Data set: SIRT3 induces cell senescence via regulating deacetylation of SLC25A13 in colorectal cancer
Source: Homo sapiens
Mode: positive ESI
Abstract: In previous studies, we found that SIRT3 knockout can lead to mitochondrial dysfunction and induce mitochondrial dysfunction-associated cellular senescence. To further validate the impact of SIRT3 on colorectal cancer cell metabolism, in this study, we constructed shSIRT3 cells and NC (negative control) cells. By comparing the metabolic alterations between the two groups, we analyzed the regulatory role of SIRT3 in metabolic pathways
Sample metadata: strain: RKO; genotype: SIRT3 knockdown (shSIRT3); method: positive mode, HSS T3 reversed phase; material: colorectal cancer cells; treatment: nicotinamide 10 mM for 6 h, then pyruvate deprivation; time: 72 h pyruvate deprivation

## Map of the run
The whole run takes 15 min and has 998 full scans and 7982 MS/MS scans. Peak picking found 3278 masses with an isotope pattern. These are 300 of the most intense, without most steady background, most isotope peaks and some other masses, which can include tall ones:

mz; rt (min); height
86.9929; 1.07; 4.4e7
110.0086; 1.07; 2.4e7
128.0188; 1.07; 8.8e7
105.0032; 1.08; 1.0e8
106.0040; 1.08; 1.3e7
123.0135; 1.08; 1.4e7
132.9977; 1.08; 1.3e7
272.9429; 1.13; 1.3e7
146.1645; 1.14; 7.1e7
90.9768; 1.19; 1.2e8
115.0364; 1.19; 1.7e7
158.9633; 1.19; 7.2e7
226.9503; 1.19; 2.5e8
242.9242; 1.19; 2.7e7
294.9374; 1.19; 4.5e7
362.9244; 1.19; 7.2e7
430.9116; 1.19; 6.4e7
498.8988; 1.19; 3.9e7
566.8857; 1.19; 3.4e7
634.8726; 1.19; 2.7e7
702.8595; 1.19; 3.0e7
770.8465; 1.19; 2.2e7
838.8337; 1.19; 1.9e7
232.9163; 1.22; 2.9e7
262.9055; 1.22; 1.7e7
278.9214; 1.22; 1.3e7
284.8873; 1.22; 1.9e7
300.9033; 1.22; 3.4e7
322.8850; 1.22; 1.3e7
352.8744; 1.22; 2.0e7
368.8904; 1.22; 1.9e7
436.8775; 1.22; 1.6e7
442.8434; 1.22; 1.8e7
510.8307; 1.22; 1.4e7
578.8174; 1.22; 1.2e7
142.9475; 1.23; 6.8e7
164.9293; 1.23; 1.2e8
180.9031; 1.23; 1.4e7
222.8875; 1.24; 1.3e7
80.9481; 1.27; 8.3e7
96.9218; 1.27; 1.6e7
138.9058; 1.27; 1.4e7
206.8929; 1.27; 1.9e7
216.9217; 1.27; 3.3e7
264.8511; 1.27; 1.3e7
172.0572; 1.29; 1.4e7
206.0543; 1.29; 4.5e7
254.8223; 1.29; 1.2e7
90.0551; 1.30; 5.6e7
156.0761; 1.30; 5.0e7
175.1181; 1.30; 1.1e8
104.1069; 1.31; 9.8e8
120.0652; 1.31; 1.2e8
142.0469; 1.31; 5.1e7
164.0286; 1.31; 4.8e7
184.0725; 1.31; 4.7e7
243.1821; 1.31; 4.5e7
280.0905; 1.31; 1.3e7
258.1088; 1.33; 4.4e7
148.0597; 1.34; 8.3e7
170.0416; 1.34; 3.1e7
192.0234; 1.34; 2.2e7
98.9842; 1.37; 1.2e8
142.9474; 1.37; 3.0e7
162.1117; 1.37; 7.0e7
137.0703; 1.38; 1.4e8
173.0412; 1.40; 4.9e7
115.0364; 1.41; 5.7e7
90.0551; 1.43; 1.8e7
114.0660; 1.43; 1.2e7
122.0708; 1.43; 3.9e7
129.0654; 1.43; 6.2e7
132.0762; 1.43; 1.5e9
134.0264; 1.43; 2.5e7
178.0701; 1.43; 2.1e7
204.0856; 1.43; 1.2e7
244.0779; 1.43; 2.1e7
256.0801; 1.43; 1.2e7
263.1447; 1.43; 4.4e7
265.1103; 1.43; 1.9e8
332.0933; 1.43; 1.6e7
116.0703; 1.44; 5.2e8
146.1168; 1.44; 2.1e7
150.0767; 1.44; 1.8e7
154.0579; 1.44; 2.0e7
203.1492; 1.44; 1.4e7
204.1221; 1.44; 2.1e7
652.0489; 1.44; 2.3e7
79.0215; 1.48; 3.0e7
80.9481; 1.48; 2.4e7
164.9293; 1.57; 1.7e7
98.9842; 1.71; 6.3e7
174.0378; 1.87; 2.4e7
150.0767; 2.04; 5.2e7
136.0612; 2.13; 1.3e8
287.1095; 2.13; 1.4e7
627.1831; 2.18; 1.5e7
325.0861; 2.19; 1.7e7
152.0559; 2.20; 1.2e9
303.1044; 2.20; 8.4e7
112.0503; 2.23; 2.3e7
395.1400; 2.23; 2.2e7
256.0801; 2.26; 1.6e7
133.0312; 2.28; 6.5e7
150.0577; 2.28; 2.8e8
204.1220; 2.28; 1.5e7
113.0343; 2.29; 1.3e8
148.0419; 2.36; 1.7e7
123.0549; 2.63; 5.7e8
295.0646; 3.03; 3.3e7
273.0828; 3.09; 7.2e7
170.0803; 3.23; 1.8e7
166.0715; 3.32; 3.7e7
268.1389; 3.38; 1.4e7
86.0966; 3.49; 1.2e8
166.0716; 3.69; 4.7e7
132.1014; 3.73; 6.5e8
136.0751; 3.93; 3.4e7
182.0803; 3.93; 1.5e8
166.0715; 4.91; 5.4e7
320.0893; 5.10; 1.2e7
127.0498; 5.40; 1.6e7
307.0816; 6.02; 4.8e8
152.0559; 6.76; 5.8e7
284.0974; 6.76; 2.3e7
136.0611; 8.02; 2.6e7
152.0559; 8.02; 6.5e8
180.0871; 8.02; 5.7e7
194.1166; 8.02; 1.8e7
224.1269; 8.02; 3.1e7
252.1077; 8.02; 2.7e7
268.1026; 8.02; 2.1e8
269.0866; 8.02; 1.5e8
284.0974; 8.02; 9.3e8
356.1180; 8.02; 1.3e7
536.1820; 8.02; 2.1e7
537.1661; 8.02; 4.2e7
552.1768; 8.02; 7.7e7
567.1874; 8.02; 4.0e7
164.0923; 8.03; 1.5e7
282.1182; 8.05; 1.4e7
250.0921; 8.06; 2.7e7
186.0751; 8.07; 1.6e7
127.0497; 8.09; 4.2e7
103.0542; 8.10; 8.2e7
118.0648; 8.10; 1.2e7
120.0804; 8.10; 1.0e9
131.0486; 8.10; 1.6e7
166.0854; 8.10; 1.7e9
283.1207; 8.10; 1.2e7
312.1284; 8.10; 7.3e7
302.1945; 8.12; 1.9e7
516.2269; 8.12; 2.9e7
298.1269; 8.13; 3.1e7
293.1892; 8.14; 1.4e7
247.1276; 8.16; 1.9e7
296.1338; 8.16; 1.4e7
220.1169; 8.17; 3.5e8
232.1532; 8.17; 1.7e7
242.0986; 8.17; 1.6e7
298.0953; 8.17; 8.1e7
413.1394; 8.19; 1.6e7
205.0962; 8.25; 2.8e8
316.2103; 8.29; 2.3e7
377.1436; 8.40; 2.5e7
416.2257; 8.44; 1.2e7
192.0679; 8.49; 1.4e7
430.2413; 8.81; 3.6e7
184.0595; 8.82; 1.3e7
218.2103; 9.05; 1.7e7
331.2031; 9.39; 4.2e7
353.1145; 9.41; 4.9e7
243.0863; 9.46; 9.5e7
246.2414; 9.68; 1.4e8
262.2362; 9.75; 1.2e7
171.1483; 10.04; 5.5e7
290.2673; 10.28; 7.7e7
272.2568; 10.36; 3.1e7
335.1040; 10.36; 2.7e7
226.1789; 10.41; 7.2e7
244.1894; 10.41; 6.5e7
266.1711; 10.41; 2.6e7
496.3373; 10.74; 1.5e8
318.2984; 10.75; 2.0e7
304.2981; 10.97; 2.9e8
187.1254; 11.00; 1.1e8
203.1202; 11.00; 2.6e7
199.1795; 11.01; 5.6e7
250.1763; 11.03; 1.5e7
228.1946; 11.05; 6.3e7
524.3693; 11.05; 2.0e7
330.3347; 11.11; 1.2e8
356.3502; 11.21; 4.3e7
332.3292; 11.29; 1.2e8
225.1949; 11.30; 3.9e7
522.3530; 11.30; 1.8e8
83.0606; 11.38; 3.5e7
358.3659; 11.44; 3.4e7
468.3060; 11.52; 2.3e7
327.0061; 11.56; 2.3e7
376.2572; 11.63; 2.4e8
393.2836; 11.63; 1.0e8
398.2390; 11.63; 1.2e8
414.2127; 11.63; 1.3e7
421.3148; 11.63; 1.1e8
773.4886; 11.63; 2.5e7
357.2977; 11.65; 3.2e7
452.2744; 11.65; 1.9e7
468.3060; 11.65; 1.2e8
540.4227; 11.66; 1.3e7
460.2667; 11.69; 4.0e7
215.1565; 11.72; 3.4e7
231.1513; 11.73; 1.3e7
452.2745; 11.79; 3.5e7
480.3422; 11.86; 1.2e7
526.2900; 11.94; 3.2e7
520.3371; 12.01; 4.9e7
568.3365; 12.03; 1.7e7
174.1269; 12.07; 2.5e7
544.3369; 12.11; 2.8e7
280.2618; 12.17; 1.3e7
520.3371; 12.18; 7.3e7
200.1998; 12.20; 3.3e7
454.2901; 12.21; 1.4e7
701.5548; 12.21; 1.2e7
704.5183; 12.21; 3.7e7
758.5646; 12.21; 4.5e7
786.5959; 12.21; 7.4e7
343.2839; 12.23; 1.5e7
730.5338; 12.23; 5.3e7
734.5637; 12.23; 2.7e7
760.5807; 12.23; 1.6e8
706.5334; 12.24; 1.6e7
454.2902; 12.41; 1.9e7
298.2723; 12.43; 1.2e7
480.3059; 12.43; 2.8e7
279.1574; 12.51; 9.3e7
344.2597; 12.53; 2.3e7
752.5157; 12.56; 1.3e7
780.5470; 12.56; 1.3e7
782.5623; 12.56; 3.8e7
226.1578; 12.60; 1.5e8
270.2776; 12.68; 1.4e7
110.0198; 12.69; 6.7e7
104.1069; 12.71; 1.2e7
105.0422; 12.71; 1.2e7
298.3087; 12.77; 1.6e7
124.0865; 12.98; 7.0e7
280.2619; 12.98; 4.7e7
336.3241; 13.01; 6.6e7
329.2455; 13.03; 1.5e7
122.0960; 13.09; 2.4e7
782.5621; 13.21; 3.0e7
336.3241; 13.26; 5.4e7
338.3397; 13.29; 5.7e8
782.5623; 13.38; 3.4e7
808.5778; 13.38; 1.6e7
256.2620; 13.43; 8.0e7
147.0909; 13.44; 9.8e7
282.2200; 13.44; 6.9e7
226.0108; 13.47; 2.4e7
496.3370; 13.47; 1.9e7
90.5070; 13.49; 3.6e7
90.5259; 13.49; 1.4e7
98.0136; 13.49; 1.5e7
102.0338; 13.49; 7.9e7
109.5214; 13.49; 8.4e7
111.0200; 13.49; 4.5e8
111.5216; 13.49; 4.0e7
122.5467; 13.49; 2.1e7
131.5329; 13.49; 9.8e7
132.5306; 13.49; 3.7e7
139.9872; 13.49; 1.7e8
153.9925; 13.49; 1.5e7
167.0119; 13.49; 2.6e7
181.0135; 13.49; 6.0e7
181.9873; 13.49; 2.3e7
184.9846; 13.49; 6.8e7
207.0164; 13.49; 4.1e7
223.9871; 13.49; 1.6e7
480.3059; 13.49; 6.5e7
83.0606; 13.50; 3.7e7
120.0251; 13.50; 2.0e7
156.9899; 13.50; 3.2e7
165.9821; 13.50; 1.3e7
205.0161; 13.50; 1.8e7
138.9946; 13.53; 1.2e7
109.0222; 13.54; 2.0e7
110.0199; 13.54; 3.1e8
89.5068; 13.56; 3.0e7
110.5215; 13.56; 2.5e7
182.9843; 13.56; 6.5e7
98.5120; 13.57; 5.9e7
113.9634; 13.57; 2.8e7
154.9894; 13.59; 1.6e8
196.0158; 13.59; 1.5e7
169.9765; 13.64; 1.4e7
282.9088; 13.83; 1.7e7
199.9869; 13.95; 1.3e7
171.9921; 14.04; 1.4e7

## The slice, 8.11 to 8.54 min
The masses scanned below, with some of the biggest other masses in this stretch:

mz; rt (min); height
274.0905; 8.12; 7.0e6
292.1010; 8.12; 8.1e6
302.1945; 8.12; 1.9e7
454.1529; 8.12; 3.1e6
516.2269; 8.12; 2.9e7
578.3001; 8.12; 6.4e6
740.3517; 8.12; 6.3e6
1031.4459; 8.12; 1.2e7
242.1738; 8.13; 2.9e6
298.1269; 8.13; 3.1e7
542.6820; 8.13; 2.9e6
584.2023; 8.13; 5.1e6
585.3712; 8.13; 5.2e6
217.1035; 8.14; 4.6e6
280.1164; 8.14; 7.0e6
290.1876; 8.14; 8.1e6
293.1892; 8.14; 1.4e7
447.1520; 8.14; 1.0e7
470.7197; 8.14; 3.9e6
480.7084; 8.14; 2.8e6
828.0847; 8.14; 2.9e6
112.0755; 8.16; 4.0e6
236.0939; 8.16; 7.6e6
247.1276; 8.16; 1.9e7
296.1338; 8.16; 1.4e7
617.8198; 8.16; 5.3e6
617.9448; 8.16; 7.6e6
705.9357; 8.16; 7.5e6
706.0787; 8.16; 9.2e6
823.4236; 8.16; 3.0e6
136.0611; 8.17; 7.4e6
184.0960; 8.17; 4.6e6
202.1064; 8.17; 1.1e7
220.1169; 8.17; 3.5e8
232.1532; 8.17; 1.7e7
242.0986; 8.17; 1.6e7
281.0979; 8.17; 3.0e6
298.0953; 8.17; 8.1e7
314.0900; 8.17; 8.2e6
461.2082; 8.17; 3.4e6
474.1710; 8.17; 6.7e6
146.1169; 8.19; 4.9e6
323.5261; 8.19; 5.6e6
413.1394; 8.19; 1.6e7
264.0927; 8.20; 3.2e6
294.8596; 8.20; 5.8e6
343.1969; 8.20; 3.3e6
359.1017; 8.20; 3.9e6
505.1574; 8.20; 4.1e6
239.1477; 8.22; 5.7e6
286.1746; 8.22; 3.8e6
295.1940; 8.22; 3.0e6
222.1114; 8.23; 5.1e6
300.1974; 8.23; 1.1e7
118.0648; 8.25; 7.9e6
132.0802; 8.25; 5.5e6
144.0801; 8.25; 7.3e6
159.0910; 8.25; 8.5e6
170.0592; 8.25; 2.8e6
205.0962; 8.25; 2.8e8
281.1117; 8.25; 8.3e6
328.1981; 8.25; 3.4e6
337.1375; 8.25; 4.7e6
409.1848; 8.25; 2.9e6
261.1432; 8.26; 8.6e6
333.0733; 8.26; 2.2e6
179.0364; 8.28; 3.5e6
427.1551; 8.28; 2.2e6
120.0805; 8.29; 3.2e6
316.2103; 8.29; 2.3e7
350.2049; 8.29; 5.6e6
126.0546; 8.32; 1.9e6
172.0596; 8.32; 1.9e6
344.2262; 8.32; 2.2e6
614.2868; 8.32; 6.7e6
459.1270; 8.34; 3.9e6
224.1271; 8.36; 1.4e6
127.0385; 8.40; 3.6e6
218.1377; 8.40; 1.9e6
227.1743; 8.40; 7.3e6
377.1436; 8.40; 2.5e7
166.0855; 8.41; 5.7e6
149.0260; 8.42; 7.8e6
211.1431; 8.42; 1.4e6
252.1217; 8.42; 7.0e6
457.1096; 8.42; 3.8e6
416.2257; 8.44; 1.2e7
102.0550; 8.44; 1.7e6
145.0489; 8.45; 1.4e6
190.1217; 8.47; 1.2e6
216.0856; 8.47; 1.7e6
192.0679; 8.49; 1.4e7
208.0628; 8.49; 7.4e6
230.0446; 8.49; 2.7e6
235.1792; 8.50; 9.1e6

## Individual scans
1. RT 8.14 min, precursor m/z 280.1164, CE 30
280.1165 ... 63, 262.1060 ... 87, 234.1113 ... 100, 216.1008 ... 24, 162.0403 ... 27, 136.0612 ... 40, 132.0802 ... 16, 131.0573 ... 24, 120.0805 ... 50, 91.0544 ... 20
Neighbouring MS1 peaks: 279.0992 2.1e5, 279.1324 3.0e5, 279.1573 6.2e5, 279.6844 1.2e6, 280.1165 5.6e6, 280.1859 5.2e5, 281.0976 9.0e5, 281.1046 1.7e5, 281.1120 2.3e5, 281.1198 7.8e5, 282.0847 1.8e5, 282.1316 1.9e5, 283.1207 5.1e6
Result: Ion formula C14H18NO5+; adduct and structure open. Confidence 0.99. Class: Carboxylic acids and derivatives.
Peak assignments: 91.0544 = C7H7+; 120.0805 = C8H10N+; 132.0802 = C9H10N+; 136.0612 = C4H10NO4+; 162.0403 = C5H8NO5+; 216.1008 = C13H14NO2+; 234.1113 = C13H16NO3+; 262.1060 = C14H16NO4+; 280.1165 = precursor

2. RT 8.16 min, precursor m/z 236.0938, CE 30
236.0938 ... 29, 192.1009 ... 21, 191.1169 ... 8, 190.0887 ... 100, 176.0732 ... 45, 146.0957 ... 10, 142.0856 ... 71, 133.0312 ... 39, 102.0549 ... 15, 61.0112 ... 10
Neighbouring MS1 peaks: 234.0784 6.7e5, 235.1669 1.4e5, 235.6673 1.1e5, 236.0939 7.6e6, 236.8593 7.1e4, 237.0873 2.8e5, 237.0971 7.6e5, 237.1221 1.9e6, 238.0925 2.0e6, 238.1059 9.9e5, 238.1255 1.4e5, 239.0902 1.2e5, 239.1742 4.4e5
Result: Level 3: related to the [M+H]+ ion of N-lactoyl-Methionine, CSCCC(NC(=O)C(C)O)C(=O)O, with +CH2 (+14.0157 Da). That gives C9H17NO4S ([M+H]+). Likely change: one more CH2 (methylated form or homolog). The link is tentative.
Peak assignments: 61.0112 = C2H5S+; 102.0549 = C4H8NO2+; 133.0312 = C5H9O2S+; 142.0856 = C7H12NO2+; 176.0732 = C7H14NO2S+; 190.0887 = C8H16NO2S+; 236.0938 = precursor

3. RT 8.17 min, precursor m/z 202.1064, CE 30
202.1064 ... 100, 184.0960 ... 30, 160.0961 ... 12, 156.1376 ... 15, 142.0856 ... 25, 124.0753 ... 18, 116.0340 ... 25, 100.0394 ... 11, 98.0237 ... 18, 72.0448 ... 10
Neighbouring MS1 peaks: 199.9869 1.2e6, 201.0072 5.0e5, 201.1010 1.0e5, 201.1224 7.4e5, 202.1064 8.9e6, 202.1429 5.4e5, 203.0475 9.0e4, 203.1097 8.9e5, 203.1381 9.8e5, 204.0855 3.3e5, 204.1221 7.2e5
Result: Ion formula C9H16NO4+; adduct and structure open. Confidence 1.00. Class: Organooxygen compounds.
Peak assignments: 72.0448 = C3H6NO+; 98.0237 = C4H4NO2+; 100.0394 = C4H6NO2+; 116.0340 = C4H6NO3+; 124.0753 = C7H10NO+; 142.0856 = C7H12NO2+; 160.0961 = C7H14NO3+; 184.0960 = C9H14NO3+; 202.1064 = precursor

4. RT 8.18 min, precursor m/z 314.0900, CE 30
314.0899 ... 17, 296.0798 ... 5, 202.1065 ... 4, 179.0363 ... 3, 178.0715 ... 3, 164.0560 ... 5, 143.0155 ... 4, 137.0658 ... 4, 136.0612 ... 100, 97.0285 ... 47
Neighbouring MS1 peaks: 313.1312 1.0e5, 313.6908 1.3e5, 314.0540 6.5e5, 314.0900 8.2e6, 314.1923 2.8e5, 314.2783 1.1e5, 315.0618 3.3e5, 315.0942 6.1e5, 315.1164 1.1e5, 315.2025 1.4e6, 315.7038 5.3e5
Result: [M+H]+ of C11H15N5O4S. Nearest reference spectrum 5'-Deoxy-5'-(methylsulfinyl)adenosine, CS(=O)CC1OC(n2cnc3c(N)ncnc32)C(O)C1O; the fit is partial, so an isomer is as likely. Compound class: Nucleosides, nucleotides, and analogues / 5'-deoxyribonucleosides.
Peak assignments: 97.0285 = C5H5O2+; 136.0612 = C5H6N5+; 143.0155 = C6H7O2S+; 164.0560 = C6H6N5O+; 178.0715 = C7H8N5O+; 314.0899 = precursor

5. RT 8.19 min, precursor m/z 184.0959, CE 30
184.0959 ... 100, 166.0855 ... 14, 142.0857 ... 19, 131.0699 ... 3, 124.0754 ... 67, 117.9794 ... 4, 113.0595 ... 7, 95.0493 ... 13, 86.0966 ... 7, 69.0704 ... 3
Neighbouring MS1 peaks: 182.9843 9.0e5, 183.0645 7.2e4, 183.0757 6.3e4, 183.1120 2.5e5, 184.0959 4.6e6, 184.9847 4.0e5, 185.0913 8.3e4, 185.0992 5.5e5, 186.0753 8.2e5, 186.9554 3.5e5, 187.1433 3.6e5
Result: Elutes with scan 3, whose fragments include this mass, so it may be a piece broken off in the ion source. From this scan alone: Ion formula C9H14NO3+; adduct and structure open. Confidence 0.98.
Peak assignments: 69.0704 = C5H9+; 86.0966 = C5H12N+; 95.0493 = C6H7O+; 113.0595 = C6H9O2+; 124.0754 = C7H10NO+; 131.0699 = C6H11O3+; 142.0857 = C7H12NO2+; 166.0855 = C9H12NO2+; 184.0959 = precursor

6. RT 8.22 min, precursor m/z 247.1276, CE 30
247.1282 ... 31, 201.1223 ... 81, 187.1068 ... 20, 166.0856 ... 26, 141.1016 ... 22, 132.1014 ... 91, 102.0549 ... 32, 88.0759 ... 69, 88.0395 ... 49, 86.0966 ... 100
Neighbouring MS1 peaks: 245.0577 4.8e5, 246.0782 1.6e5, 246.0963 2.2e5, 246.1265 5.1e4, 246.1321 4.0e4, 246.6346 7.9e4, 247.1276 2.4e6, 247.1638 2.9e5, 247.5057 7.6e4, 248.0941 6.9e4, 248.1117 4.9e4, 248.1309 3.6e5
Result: Ion C10H19N2O5+, likely [M+H]+ of C10H18N2O5; structure open. Confidence 0.95. Class: Carboxylic acids and derivatives.
Ranked candidates for C10H18N2O5 [M+H]+: Asp-Ile, CCC(C)C(NC(=O)C(N)CC(=O)O)C(=O)O (0.24); aspartylleucine, CC(C)CC(NC(=O)C(N)CC(=O)O)C(=O)O (0.12); none of these (0.64)
Peak assignments: 86.0966 = C5H12N+; 88.0395 = C3H6NO2+; 88.0759 = C4H10NO+; 102.0549 = C4H8NO2+; 132.1014 = C6H14NO2+; 141.1016 = C7H13N2O+; 166.0856 = C9H12NO2+; 187.1068 = C8H15N2O3+; 201.1223 = C9H17N2O3+; 247.1282 = precursor

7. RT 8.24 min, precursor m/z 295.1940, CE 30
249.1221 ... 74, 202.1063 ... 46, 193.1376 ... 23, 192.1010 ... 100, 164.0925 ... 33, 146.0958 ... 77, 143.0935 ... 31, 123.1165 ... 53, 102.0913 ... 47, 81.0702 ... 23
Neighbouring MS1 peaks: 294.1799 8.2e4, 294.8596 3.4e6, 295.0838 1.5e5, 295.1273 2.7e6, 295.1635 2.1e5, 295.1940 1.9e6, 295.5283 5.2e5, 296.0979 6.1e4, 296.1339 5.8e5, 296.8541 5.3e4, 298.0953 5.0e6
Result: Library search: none. No formula scored well. Fragments with one fitting formula: 146.0958 C10H12N+, 123.1165 C9H15+, 81.0702 C6H9+. The spectrum may be mixed.

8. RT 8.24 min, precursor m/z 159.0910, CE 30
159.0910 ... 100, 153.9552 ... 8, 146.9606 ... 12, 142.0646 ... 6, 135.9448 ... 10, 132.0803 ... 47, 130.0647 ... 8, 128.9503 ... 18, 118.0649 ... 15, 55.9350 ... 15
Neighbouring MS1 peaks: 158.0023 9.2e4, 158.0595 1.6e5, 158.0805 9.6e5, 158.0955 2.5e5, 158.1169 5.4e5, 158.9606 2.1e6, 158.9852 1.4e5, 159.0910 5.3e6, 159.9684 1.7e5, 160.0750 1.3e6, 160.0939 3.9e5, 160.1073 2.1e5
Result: Ion formula C10H11N2+; adduct and structure open. Confidence 0.96.
Peak assignments: 118.0649 = C8H8N+; 130.0647 = C9H8N+; 132.0803 = C9H10N+; 142.0646 = C10H8N+; 159.0910 = precursor

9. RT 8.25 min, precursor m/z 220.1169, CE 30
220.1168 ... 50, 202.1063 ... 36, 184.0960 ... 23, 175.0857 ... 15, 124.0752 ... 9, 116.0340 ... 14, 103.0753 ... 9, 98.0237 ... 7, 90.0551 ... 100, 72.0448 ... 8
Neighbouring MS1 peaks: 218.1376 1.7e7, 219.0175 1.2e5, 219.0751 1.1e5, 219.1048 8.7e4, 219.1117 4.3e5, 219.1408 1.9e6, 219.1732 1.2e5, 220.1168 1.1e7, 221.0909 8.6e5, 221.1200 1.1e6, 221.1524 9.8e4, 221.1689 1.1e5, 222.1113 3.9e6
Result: [M+H]+, C9H17NO5, CC(C)(CO)C(O)C(=O)NCCC(=O)O, pantothenic acid [level 2]. Belongs to Organic oxygen compounds > Organooxygen compounds.
Peak assignments: 72.0448 = C3H6NO+; 90.0551 = C3H8NO2+; 98.0237 = C4H4NO2+; 103.0753 = C5H11O2+ from *C(O)C(C)(C)CO; 116.0340 = C4H6NO3+ from *C(=O)NCCC(=O)O; 124.0752 = C7H10NO+; 184.0960 = C9H14NO3+; 202.1063 = C9H16NO4+; 220.1168 = precursor

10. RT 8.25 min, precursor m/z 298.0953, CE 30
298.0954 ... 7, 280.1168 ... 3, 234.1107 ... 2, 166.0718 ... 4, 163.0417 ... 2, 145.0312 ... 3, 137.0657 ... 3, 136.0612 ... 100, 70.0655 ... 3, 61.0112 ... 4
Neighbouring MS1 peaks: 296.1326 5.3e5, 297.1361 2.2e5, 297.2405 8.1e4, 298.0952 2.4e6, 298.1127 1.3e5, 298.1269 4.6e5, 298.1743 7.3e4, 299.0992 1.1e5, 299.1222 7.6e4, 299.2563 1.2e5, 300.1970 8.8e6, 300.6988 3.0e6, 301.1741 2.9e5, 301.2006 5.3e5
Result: Level 2: 5'-methylthioadenosine | C11H15N5O3S | [M+H]+ | CSCC1OC(n2cnc3c(N)ncnc32)C(O)C1O. Belongs to 5-deoxyribonucleosides.
Peak assignments: 61.0112 = C2H5S+; 136.0612 = C5H6N5+ protonated adenine; 145.0312 = C6H9O2S+; 163.0417 = C6H11O3S+ from *C1OC(CSC)C(O)C1O; 298.0954 = precursor

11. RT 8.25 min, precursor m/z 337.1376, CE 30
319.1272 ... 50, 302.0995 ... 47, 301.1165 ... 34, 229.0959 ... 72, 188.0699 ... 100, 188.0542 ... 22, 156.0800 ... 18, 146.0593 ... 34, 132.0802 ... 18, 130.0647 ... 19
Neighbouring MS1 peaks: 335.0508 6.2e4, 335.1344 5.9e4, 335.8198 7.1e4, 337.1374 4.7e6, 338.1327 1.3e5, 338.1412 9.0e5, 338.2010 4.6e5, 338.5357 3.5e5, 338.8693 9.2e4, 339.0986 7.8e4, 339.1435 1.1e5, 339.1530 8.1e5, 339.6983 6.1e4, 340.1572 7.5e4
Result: Ion C16H21N2O6+, likely [M+H]+ of C16H20N2O6; structure open. Confidence 0.98.
Ranked candidates for C16H20N2O6 [M+H]+: NC(Cc1cn(C2OCC(O)C(O)C2O)c2ccccc12)C(=O)O (0.08); NC(Cc1c(C2OCC(O)C(O)C2O)[nH]c2ccccc12)C(=O)O (0.08); NC(Cc1cn(C2OC(CO)C(O)C2O)c2ccccc12)C(=O)O (in silico) (0.05); O=C(O)C1Cc2c([nH]c3ccccc23)C(C(O)C(O)C(O)CO)N1 (0.05); none of these (0.74)
Peak assignments: 130.0647 = C9H8N+; 132.0802 = C9H10N+; 146.0593 = C9H8NO+; 156.0800 = C11H10N+; 188.0542 = C7H10NO5+; 188.0699 = C11H10NO2+; 229.0959 = C13H13N2O2+; 319.1272 = C16H19N2O5+

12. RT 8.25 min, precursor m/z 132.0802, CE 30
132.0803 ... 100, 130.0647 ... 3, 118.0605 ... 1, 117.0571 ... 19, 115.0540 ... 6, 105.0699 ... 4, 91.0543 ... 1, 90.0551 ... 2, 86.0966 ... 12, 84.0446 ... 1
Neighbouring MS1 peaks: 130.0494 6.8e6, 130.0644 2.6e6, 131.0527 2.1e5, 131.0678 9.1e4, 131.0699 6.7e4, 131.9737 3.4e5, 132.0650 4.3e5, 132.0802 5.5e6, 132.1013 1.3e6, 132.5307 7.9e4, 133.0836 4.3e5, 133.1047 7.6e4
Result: Appears at about the same time as scan 11, whose fragments include this mass, so it may be a piece formed before the scan. Without that clue: Ion formula C9H10N+; adduct and structure open. Confidence 1.00. Class: Indoles and derivatives.
Peak assignments: 91.0543 = C7H7+; 105.0699 = C8H9+; 115.0540 = C9H7+; 117.0571 = C8H7N+•; 132.0803 = precursor

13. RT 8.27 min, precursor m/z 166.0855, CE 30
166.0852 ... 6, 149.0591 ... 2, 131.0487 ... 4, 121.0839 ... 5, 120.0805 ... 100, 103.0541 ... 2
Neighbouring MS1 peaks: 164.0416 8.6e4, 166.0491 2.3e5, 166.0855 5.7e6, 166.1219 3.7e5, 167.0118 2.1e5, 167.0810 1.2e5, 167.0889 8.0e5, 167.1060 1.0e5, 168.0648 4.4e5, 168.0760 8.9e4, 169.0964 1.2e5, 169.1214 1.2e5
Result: C9H11NO2, seen as [M+H]+. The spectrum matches Phenylalanine, NC(Cc1ccccc1)C(=O)O (MSI level 2). Regioisomers cannot be ruled out by MS2. Class: Organic acids and derivatives > Carboxylic acids and derivatives.
Peak assignments: 103.0541 = C8H7+; 120.0805 = C8H10N+; 131.0487 = C9H7O+; 149.0591 = C9H9O2+; 166.0852 = precursor

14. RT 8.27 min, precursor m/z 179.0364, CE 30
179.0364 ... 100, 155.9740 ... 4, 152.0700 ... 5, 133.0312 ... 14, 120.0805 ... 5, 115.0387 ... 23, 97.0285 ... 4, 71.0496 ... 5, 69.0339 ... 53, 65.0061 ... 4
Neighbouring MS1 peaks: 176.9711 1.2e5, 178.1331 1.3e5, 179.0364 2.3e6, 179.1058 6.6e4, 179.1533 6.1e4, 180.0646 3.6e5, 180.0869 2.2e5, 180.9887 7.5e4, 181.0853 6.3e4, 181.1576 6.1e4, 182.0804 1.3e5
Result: Ion C6H11O4S+; neutral C6H10O4S, RDBE 2; structure open.
Peak assignments: 65.0061 = CH5OS+; 69.0339 = C4H5O+; 71.0496 = C4H7O+; 97.0285 = C5H5O2+; 115.0387 = C5H7O3+; 133.0312 = C5H9O2S+; 179.0364 = precursor

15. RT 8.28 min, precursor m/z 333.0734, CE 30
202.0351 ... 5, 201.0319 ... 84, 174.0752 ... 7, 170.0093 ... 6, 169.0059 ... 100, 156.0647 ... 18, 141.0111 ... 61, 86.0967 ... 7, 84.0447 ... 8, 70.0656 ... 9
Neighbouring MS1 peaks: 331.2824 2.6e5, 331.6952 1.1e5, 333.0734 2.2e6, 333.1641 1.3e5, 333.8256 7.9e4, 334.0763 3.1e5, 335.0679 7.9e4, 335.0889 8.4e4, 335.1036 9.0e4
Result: Likely COC(=O)Cc1cn(C2OC(CO)C(O)C2O)c(=S)[nH]c1=O (C12H16N2O7S, [M+H]+). Confidence 0.71. Class: Pyrimidine nucleosides.
Ranked candidates: COC(=O)Cc1cn(C2OC(CO)C(O)C2O)c(=S)[nH]c1=O as [M+H]+ (0.71); COC(=O)CSc1[nH]c(=O)cc[n+]1C1OC(CO)C(O)C1O as [M+H]+ (0.04); none of these (0.25)
Peak assignments: 70.0656 = C4H8N+; 84.0447 = C4H6NO+; 86.0967 = C5H12N+; 141.0111 = C5H5N2OS+; 156.0647 = C7H10NO3+; 169.0059 = C6H5N2O2S+; 174.0752 = C7H12NO4+; 201.0319 = C7H9N2O3S+ from *n1cc(CC(=O)OC)c(=O)[nH]c1=S

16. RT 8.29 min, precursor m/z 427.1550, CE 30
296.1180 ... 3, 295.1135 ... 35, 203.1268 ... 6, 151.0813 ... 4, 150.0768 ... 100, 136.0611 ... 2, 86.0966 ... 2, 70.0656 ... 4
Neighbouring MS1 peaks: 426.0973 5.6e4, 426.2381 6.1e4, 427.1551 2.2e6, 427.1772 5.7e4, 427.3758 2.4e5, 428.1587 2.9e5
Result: [M+H]+ of C16H22N6O8; best candidate, uncertain: CC(O)C(NC(=O)N(C)c1ncnc2c1ncn2C1OC(CO)C(O)C1O)C(=O)O. Confidence 0.67. Class: Purine nucleosides.
Ranked candidates for C16H22N6O8 [M+H]+: CC(O)C(NC(=O)N(C)c1ncnc2c1ncn2C1OC(CO)C(O)C1O)C(=O)O (0.67); CN(C(=O)NC1OCC(O)C1O)c1ncnc2c1ncn2C1OC(CO)C(O)C1O (0.04); CC(O)C(NC(=O)N(C)c1ncnc2c1ncn2C1(CO)OCC(O)C1O)C(=O)O (0.03); none of these (0.26)
Peak assignments: 70.0656 = C4H8N+; 203.1268 = C10H19O4+

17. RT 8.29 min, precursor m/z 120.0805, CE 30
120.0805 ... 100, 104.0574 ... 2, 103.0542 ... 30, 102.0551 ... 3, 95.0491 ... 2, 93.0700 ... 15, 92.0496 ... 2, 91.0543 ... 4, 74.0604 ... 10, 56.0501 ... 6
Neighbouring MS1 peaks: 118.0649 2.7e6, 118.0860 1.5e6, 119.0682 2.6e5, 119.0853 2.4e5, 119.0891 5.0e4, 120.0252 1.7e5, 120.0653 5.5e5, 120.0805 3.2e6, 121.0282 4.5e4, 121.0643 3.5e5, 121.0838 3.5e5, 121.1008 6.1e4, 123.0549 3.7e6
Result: Ion formula C8H10N+; adduct and structure open. May be an in-source fragment. Confidence 1.00.
Peak assignments: 56.0501 = C3H6N+; 91.0543 = C7H7+; 92.0496 = C6H6N+; 93.0700 = C7H9+; 103.0542 = C8H7+; 120.0805 = precursor

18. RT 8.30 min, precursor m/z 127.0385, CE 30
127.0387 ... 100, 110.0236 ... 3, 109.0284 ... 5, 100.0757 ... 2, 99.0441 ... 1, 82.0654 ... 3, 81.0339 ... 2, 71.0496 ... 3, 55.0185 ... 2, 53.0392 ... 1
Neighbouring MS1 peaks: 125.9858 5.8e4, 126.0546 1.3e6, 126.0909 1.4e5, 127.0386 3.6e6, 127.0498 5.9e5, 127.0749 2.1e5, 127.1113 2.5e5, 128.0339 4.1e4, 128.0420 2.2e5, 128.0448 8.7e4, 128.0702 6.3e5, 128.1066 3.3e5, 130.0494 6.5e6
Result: Ion formula C6H7O3+; adduct and structure open. Confidence 1.00.
Peak assignments: 53.0392 = C4H5+; 55.0185 = C3H3O+; 71.0496 = C4H7O+; 81.0339 = C5H5O+; 99.0441 = C5H7O2+; 109.0284 = C6H5O2+; 127.0387 = precursor

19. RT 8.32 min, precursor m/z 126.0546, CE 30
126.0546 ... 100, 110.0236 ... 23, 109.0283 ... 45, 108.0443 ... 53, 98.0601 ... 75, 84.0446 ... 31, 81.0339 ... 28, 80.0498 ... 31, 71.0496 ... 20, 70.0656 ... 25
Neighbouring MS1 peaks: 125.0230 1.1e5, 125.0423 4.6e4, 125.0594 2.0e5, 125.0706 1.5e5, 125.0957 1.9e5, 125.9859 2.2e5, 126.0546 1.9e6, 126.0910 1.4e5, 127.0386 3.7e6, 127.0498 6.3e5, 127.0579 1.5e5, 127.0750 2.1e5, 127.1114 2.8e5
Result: Ion formula C6H8NO2+; adduct and structure open. Confidence 0.99.
Peak assignments: 70.0656 = C4H8N+; 71.0496 = C4H7O+; 80.0498 = C5H6N+; 81.0339 = C5H5O+; 84.0446 = C4H6NO+; 98.0601 = C5H8NO+; 108.0443 = C6H6NO+; 109.0283 = C6H5O2+; 110.0236 = C5H4NO2+; 126.0546 = precursor

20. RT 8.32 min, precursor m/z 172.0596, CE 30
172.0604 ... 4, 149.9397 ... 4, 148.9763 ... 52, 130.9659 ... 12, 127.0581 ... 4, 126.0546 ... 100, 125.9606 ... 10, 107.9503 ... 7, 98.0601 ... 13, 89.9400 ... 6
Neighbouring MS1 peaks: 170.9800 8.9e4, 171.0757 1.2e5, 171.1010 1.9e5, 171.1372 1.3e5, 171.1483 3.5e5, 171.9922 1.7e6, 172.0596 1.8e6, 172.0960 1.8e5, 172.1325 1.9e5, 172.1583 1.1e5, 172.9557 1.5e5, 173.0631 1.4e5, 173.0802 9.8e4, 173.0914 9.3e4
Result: Ion formula C7H10NO4+; adduct and structure open. Confidence 0.97.
Peak assignments: 98.0601 = C5H8NO+; 126.0546 = C6H8NO2+; 172.0604 = precursor

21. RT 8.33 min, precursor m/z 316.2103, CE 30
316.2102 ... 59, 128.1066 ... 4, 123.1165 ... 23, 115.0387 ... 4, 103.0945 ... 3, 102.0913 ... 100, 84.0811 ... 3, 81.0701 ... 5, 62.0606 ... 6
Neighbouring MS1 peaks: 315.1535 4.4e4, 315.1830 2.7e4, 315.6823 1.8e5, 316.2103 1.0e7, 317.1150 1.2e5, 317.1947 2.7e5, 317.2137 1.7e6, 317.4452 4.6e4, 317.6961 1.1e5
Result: Ion C16H30NO5+, likely [M+H]+ of C16H29NO5; structure open. Confidence 0.91. Class: Fatty Acyls.
Ranked candidates for C16H29NO5 [M+H]+: COC(=O)CCC(=O)OCCN1C(C)(C)CC(O)CC1(C)C (0.11); CC1(C)CC(OC(=O)CCCC(=O)O)CC(C)(C)N1CCO (in silico) (0.03); COC(=O)CCC(=O)OC1CC(C)(C)N(CCO)C(C)(C)C1 (in silico) (0.03); none of these (0.83)
Peak assignments: 62.0606 = C2H8NO+; 81.0701 = C6H9+; 102.0913 = C5H12NO+; 123.1165 = C9H15+; 316.2102 = precursor

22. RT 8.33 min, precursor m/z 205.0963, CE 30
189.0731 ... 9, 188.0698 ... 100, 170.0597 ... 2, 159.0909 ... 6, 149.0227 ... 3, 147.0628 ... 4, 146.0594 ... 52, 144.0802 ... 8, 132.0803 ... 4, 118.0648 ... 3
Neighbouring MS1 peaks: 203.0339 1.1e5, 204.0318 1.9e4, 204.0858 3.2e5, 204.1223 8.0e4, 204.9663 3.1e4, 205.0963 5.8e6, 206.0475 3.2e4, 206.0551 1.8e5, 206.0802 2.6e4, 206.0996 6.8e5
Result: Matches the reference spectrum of Tryptophan. Formula C11H12N2O2, ion [M+H]+, structure NC(Cc1c[nH]c2ccccc12)C(=O)O. Ambiguous: O=C(O)CNCc1c[nH]c2ccccc12 fits too. Belongs to Organoheterocyclic compounds > Indoles and derivatives.
Peak assignments: 118.0648 = C8H8N+; 132.0803 = C9H10N+; 144.0802 = C10H10N+; 146.0594 = C9H8NO+; 159.0909 = C10H11N2+; 170.0597 = C11H8NO+; 188.0698 = C11H10NO2+

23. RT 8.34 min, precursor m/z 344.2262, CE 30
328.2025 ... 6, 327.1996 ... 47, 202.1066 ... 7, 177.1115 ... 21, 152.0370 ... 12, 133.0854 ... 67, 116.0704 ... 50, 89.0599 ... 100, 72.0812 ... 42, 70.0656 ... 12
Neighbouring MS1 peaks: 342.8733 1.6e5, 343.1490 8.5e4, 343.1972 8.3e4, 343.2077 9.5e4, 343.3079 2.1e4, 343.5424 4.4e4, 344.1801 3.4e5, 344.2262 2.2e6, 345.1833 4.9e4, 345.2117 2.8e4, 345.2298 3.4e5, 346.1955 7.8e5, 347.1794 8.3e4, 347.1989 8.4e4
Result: Ion formula C14H34NO8+; adduct and structure open. Confidence 1.00. Class: Organooxygen compounds.
Peak assignments: 89.0599 = C4H9O2+; 133.0854 = C6H13O3+; 177.1115 = C8H17O4+; 327.1996 = C14H31O8+

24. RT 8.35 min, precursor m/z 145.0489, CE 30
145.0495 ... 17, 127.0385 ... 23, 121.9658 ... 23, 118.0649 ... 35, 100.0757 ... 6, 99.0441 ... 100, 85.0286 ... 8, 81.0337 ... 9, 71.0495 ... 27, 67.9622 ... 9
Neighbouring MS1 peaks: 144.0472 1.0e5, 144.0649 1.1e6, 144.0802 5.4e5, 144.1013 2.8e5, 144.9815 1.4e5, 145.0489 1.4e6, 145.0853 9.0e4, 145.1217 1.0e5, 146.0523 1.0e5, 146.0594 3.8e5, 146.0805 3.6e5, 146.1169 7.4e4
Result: Ion formula C6H9O4+; adduct and structure open. Confidence 1.00.
Peak assignments: 71.0495 = C4H7O+; 81.0337 = C5H5O+; 85.0286 = C4H5O2+; 99.0441 = C5H7O2+; 127.0385 = C6H7O3+; 145.0495 = precursor

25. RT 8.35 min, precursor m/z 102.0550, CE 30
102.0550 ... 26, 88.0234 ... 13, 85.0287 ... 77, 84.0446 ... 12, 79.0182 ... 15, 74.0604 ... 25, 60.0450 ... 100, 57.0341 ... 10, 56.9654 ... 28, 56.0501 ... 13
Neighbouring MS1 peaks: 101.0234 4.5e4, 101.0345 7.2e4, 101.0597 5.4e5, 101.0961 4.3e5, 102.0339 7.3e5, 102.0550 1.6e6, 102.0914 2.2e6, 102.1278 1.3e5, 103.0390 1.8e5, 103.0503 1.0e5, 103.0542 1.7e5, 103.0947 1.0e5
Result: Ion formula C4H8NO2+; adduct and structure open. Confidence 0.99.
Peak assignments: 56.0501 = C3H6N+; 57.0341 = C3H5O+; 60.0450 = C2H6NO+; 74.0604 = C3H8NO+; 84.0446 = C4H6NO+; 85.0287 = C4H5O2+; 102.0550 = precursor

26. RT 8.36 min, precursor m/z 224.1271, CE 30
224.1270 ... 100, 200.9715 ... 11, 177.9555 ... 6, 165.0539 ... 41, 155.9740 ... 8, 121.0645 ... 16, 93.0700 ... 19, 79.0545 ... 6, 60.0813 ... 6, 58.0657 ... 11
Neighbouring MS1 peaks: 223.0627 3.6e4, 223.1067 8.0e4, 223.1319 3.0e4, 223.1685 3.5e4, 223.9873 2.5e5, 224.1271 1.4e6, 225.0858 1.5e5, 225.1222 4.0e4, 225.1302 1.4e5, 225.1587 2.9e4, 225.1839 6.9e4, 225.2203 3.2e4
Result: Ion formula C12H18NO3+; adduct and structure open. Confidence 1.00.
Peak assignments: 58.0657 = C3H8N+; 60.0813 = C3H10N+; 79.0545 = C6H7+; 93.0700 = C7H9+; 121.0645 = C8H9O+; 165.0539 = C9H9O3+; 224.1270 = precursor

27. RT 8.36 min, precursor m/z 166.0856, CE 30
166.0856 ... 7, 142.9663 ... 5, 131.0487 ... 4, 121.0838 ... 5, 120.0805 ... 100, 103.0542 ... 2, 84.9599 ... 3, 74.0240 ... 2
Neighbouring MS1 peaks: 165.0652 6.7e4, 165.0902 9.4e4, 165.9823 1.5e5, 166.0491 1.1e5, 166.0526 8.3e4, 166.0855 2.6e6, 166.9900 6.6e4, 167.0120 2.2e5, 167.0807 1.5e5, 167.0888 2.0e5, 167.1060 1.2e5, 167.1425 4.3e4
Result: Ion formula C9H12NO2+; adduct and structure open. Confidence 1.00. Class: Carboxylic acids and derivatives.
Peak assignments: 120.0805 = C8H10N+; 166.0856 = precursor

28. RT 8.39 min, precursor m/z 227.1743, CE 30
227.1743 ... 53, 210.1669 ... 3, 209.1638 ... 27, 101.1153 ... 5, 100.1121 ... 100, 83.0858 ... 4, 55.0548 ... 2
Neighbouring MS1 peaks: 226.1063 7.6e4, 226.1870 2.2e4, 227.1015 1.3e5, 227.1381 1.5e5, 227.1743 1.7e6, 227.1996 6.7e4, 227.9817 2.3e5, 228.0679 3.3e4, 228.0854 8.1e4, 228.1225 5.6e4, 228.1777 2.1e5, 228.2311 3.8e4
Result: Ion formula C12H23N2O2+; adduct and structure open. Confidence 1.00.
Peak assignments: 83.0858 = C6H11+; 100.1121 = C6H14N+; 209.1638 = C12H21N2O+; 227.1743 = precursor

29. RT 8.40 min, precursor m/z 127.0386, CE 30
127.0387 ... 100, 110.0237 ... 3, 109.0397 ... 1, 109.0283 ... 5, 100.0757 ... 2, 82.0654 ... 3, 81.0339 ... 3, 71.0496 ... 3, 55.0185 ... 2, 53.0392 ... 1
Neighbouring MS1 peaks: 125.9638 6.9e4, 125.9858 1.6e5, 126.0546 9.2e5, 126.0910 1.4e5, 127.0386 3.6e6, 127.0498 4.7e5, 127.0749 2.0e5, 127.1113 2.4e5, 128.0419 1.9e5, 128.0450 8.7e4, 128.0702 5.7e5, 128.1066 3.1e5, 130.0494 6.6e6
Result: Ion formula C6H7O3+; adduct and structure open. Confidence 1.00.
Peak assignments: 53.0392 = C4H5+; 55.0185 = C3H3O+; 71.0496 = C4H7O+; 81.0339 = C5H5O+; 109.0283 = C6H5O2+; 127.0387 = precursor

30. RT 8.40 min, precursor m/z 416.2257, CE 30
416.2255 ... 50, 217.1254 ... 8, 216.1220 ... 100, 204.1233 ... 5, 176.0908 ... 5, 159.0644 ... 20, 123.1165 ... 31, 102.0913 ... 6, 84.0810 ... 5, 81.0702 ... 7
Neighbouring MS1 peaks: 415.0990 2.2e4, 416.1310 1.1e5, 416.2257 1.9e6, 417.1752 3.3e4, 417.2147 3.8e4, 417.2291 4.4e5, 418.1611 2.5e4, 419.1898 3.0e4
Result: Ion formula probably C20H34NO8+. Confidence 0.81.
Peak assignments: 81.0702 = C6H9+; 84.0810 = C5H10N+; 102.0913 = C5H12NO+; 123.1165 = C9H15+; 159.0644 = C7H11O4+; 176.0908 = C7H14NO4+; 204.1233 = C9H18NO4+; 216.1220 = C10H18NO4+; 416.2255 = precursor

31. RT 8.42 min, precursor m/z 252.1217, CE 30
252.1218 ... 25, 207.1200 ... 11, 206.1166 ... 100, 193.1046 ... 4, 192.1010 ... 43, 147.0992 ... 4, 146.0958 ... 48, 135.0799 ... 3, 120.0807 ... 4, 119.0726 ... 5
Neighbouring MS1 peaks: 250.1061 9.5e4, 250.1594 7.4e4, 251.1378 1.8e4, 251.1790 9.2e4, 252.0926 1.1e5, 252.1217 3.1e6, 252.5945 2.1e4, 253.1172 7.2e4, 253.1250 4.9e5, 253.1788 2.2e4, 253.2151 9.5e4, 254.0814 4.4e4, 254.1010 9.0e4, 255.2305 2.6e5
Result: Ion C13H18NO4+, likely [M+H]+ of C13H17NO4; structure open. Confidence 0.99. Class: Carboxylic acids and derivatives.
Ranked candidates for C13H17NO4 [M+H]+: COC(=O)C(C)NC(Cc1ccccc1)C(=O)O (in silico) (0.10); 1-methyl hydrogen 3-phenyl-2(s),2'(s)-iminodipropionate, COC(=O)C(Cc1ccccc1)NC(C)C(=O)O (0.08); CC(CC(=O)O)NC(Cc1ccccc1)C(=O)O (in silico) (0.04); none of these (0.78)
Peak assignments: 146.0958 = C10H12N+; 192.1010 = C11H14NO2+; 206.1166 = C12H16NO2+; 252.1218 = precursor

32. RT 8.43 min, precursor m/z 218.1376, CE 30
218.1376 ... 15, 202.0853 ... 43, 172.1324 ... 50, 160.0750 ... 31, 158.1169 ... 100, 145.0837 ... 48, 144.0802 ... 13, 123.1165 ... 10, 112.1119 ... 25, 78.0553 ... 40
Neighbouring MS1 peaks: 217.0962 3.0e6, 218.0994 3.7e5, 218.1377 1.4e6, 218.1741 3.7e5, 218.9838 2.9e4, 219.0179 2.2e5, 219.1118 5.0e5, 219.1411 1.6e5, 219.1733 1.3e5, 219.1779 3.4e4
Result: Ion formula C10H20NO4+; adduct and structure open. Confidence 0.99. Class: Carboxylic acids and derivatives.
Peak assignments: 78.0553 = C2H8NO2+; 112.1119 = C7H14N+; 123.1165 = C9H15+; 158.1169 = C8H16NO2+; 172.1324 = C9H18NO2+; 218.1376 = precursor

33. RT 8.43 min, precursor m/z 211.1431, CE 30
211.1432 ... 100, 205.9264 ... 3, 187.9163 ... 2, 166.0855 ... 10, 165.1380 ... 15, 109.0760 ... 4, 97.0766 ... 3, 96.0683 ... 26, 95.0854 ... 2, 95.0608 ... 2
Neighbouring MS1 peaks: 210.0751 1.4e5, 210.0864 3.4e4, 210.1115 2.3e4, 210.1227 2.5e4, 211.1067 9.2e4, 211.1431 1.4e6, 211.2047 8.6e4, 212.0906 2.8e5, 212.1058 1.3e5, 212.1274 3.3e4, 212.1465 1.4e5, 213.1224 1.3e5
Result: Ion C11H19N2O2+, likely [M+H]+ of C11H18N2O2; structure open. Confidence 0.84.
Ranked candidates for C11H18N2O2 [M+H]+: Cyclo(proline-leucine), CC(C)CC1NC(=O)C2CCCN2C1=O (0.12); none of these (0.88)
Peak assignments: 95.0608 = C5H7N2+; 95.0854 = C7H11+; 97.0766 = C5H9N2+; 109.0760 = C6H9N2+; 165.1380 = C10H17N2+; 166.0855 = C9H12NO2+; 211.1432 = precursor

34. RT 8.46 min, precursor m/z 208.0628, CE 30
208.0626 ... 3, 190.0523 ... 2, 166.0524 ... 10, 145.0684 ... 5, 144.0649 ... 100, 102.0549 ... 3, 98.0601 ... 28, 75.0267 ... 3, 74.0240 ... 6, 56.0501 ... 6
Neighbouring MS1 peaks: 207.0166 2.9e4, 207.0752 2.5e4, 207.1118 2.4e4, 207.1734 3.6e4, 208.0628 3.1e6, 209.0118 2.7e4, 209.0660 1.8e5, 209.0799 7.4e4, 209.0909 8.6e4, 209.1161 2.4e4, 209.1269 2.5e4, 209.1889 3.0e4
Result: [M+H]+ of C7H13NO4S; best candidate, uncertain: N-Acetylmethionine sulfoxide, CC(=O)NC(CCS(C)=O)C(=O)O. Confidence 0.66. Class: Carboxylic acids and derivatives.
Ranked candidates for C7H13NO4S [M+H]+: N-Acetylmethionine sulfoxide, CC(=O)NC(CCS(C)=O)C(=O)O (0.66); none of these (0.34)
Peak assignments: 56.0501 = C3H6N+; 74.0240 = C2H4NO2+; 98.0601 = C5H8NO+; 144.0649 = C6H10NO3+; 166.0524 = C5H12NO3S+; 208.0626 = precursor

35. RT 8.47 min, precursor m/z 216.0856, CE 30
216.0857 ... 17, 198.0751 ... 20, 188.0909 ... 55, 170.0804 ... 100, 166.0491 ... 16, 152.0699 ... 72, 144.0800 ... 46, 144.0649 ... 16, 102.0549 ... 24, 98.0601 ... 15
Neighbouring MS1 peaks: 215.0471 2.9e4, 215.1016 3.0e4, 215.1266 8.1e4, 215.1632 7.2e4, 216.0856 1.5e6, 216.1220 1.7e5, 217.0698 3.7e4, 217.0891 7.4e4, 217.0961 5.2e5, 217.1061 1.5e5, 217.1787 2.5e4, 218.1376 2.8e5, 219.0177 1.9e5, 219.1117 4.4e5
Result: Ion formula C9H14NO5+; adduct and structure open. Confidence 0.99. Class: Carboxylic acids and derivatives.
Peak assignments: 98.0601 = C5H8NO+; 102.0549 = C4H8NO2+; 144.0649 = C6H10NO3+; 152.0699 = C8H10NO2+; 166.0491 = C8H8NO3+; 170.0804 = C8H12NO3+; 188.0909 = C8H14NO4+; 198.0751 = C9H12NO4+; 216.0857 = precursor

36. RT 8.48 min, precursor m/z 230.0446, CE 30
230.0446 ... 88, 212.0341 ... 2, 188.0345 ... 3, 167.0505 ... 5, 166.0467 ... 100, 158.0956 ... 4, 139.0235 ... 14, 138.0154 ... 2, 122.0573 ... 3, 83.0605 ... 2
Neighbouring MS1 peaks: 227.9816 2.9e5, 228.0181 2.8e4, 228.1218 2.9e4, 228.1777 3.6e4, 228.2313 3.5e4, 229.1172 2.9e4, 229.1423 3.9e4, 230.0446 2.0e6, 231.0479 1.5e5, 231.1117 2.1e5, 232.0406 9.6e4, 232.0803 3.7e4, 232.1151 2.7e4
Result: Comes out with scan 34, and together they fit one molecule, C7H13NO4S, as [M+H]+ there and [M+Na]+ here. So this ion is probably C7H13NNaO4S+.
Ranked candidates for C7H13NO4S [M+Na]+: N-Acetylmethionine sulfoxide, CC(=O)NC(CCS(C)=O)C(=O)O (0.44); none of these (0.56)
Peak assignments: 166.0467 = C6H9NNaO3+; 230.0446 = precursor

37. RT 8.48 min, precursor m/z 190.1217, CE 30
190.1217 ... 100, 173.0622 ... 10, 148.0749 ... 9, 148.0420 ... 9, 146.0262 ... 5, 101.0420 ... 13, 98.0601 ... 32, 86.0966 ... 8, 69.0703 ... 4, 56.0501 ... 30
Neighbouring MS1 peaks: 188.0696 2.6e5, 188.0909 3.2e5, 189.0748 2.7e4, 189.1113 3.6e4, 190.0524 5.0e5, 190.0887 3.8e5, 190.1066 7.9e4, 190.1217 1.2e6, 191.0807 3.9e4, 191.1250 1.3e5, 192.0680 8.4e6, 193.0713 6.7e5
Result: Ion formula probably C12H16NO+. Confidence 0.86.
Peak assignments: 56.0501 = C3H6N+; 69.0703 = C5H9+; 86.0966 = C5H12N+; 98.0601 = C5H8NO+; 148.0749 = C9H10NO+; 190.1217 = precursor

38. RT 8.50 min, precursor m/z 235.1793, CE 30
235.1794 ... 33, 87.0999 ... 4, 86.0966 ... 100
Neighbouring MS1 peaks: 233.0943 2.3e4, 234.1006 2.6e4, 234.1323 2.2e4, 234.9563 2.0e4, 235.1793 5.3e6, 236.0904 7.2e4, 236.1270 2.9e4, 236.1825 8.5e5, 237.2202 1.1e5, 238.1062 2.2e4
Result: Ion C14H23N2O+, likely [M+H]+ of C14H22N2O; structure open. Confidence 0.99.
Peak assignments: 86.0966 = C5H12N+; 235.1794 = precursor

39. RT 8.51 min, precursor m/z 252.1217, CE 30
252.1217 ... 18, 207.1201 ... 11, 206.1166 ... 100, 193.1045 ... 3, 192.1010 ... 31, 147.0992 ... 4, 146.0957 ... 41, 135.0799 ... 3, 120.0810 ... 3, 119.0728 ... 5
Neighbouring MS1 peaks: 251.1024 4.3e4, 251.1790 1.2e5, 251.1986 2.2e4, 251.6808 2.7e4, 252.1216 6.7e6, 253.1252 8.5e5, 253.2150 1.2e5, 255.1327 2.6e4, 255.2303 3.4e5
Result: Ion C13H18NO4+, likely [M+H]+ of C13H17NO4; structure open. Confidence 0.99. Class: Carboxylic acids and derivatives.
Ranked candidates for C13H17NO4 [M+H]+: COC(=O)C(C)NC(Cc1ccccc1)C(=O)O (in silico) (0.10); 1-methyl hydrogen 3-phenyl-2(s),2'(s)-iminodipropionate, COC(=O)C(Cc1ccccc1)NC(C)C(=O)O (0.08); CC(CC(=O)O)NC(Cc1ccccc1)C(=O)O (in silico) (0.04); none of these (0.78)
Peak assignments: 146.0957 = C10H12N+; 192.1010 = C11H14NO2+; 206.1166 = C12H16NO2+; 252.1217 = precursor

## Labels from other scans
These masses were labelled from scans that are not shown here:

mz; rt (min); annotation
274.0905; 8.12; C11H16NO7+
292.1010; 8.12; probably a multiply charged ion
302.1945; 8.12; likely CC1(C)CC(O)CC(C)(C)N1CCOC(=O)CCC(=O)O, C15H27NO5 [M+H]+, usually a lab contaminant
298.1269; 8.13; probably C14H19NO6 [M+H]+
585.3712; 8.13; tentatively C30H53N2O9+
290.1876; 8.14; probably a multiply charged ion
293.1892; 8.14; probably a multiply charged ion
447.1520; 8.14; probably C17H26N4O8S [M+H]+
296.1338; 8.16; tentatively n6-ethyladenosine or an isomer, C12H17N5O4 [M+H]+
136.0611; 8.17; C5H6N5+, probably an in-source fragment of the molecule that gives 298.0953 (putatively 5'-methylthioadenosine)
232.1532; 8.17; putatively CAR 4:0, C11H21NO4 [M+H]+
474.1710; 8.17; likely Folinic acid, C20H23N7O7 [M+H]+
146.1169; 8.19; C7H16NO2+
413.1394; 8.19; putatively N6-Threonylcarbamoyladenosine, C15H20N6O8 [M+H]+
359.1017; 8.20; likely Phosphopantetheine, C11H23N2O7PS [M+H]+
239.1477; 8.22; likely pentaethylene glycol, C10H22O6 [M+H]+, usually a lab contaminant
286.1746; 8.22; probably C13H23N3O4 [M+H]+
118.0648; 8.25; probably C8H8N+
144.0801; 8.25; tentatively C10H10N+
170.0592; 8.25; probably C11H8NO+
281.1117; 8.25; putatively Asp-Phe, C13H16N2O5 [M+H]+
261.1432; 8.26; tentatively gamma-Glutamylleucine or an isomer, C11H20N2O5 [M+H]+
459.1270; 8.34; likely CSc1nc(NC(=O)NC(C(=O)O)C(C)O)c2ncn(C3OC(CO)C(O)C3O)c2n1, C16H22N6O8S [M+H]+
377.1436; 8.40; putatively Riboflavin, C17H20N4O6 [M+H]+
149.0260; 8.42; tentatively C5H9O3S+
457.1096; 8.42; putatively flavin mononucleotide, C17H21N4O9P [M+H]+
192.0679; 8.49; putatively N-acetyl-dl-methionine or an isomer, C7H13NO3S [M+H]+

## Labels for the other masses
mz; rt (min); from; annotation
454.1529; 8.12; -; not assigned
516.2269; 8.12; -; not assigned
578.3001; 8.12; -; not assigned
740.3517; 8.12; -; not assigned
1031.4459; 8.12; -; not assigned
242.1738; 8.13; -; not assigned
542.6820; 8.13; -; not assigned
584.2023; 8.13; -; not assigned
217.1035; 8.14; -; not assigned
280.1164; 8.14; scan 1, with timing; probably [M+H-H2O]+ of the molecule that gives 298.1269 (C14H19NO6)
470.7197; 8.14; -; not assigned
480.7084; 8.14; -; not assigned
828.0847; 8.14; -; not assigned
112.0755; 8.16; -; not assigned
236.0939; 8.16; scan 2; probably C9H17NO4S [M+H]+
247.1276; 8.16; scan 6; probably C10H18N2O5 [M+H]+
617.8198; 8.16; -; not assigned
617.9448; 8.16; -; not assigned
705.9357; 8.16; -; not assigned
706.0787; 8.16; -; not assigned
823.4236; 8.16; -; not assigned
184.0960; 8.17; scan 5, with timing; probably [M+H-2H2O]+ of the molecule that gives 220.1169 (putatively pantothenic acid)
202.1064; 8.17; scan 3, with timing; probably [M+H-H2O]+ of the molecule that gives 220.1169 (putatively pantothenic acid)
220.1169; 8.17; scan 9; putatively pantothenic acid, C9H17NO5 [M+H]+
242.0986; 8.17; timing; probably [M+Na]+ of the molecule that gives 220.1169 (putatively pantothenic acid)
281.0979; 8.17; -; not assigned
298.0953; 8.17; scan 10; putatively 5'-methylthioadenosine, C11H15N5O3S [M+H]+
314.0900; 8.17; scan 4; tentatively 5'-Deoxy-5'-(methylsulfinyl)adenosine or an isomer, C11H15N5O4S [M+H]+
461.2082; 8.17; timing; probably [2M+Na]+ of the molecule that gives 220.1169 (putatively pantothenic acid)
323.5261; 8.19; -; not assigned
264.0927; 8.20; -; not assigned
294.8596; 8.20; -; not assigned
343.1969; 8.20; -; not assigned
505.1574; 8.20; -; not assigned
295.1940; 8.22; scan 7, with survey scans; probably an isotope peak of 294.8596
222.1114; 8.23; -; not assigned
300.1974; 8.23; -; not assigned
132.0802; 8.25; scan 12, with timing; C9H10N+, probably an in-source fragment of the molecule that gives 337.1375 (C16H20N2O6)
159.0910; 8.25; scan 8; C10H11N2+
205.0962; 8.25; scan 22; putatively Tryptophan or an isomer, C11H12N2O2 [M+H]+
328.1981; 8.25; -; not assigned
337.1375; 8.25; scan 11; probably C16H20N2O6 [M+H]+
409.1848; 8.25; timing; probably [2M+H]+ of the molecule that gives 205.0962 (putatively Tryptophan or an isomer)
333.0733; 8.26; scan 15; likely COC(=O)Cc1cn(C2OC(CO)C(O)C2O)c(=S)[nH]c1=O, C12H16N2O7S [M+H]+
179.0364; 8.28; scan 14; C6H11O4S+
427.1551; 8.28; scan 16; tentatively CC(O)C(NC(=O)N(C)c1ncnc2c1ncn2C1OC(CO)C(O)C1O)C(=O)O, C16H22N6O8 [M+H]+
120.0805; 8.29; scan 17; C8H10N+
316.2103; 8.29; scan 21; probably C16H29NO5 [M+H]+
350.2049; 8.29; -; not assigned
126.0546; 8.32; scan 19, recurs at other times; C6H8NO2+ (perhaps background, or a peak's tail)
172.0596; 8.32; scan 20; C7H10NO4+
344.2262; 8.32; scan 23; C14H34NO8+
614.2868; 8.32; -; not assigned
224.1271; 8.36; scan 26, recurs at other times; C12H18NO3+ (perhaps background, or a peak's tail)
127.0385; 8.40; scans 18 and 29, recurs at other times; C6H7O3+ (perhaps background, or a peak's tail)
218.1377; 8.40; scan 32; C10H20NO4+
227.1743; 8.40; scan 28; C12H23N2O2+
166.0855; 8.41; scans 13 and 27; putatively Phenylalanine, C9H11NO2 [M+H]+
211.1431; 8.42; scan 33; probably C11H18N2O2 [M+H]+
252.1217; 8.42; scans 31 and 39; probably C13H17NO4 [M+H]+
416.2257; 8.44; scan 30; tentatively C20H34NO8+
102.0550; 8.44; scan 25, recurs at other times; C4H8NO2+ (perhaps background, or a peak's tail)
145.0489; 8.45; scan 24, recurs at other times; C6H9O4+ (perhaps background, or a peak's tail)
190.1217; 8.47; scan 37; tentatively C12H16NO+
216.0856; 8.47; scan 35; C9H14NO5+
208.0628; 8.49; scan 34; tentatively N-Acetylmethionine sulfoxide, C7H13NO4S [M+H]+
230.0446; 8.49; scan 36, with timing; probably [M+Na]+ of the molecule that gives 208.0628 (tentatively N-Acetylmethionine sulfoxide)
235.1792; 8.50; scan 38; probably C14H22N2O [M+H]+

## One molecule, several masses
- At 8.13 min, 2 masses probably come from one molecule, C14H19NO6: 298.1269 [M+H]+ and 280.1164 [M+H-H2O]+.
- At 8.17 min, 5 masses probably come from one molecule, putatively pantothenic acid (C9H17NO5): 220.1169 [M+H]+, 242.0986 [M+Na]+, 202.1064 [M+H-H2O]+, 184.0960 [M+H-2H2O]+ and 461.2082 [2M+Na]+.
- At 8.17 min, 2 masses probably come from one molecule, putatively 5'-methylthioadenosine (C11H15N5O3S): 298.0953 [M+H]+ and 136.0611 fragment.
- At 8.25 min, 2 masses probably come from one molecule, putatively Tryptophan or an isomer (C11H12N2O2): 205.0962 [M+H]+ and 409.1848 [2M+H]+.
- At 8.25 min, 2 masses probably come from one molecule, C16H20N2O6: 337.1375 [M+H]+ and 132.0802 fragment.
- At 8.49 min, 2 masses probably come from one molecule, tentatively N-Acetylmethionine sulfoxide (C7H13NO4S): 208.0628 [M+H]+ and 230.0446 [M+Na]+.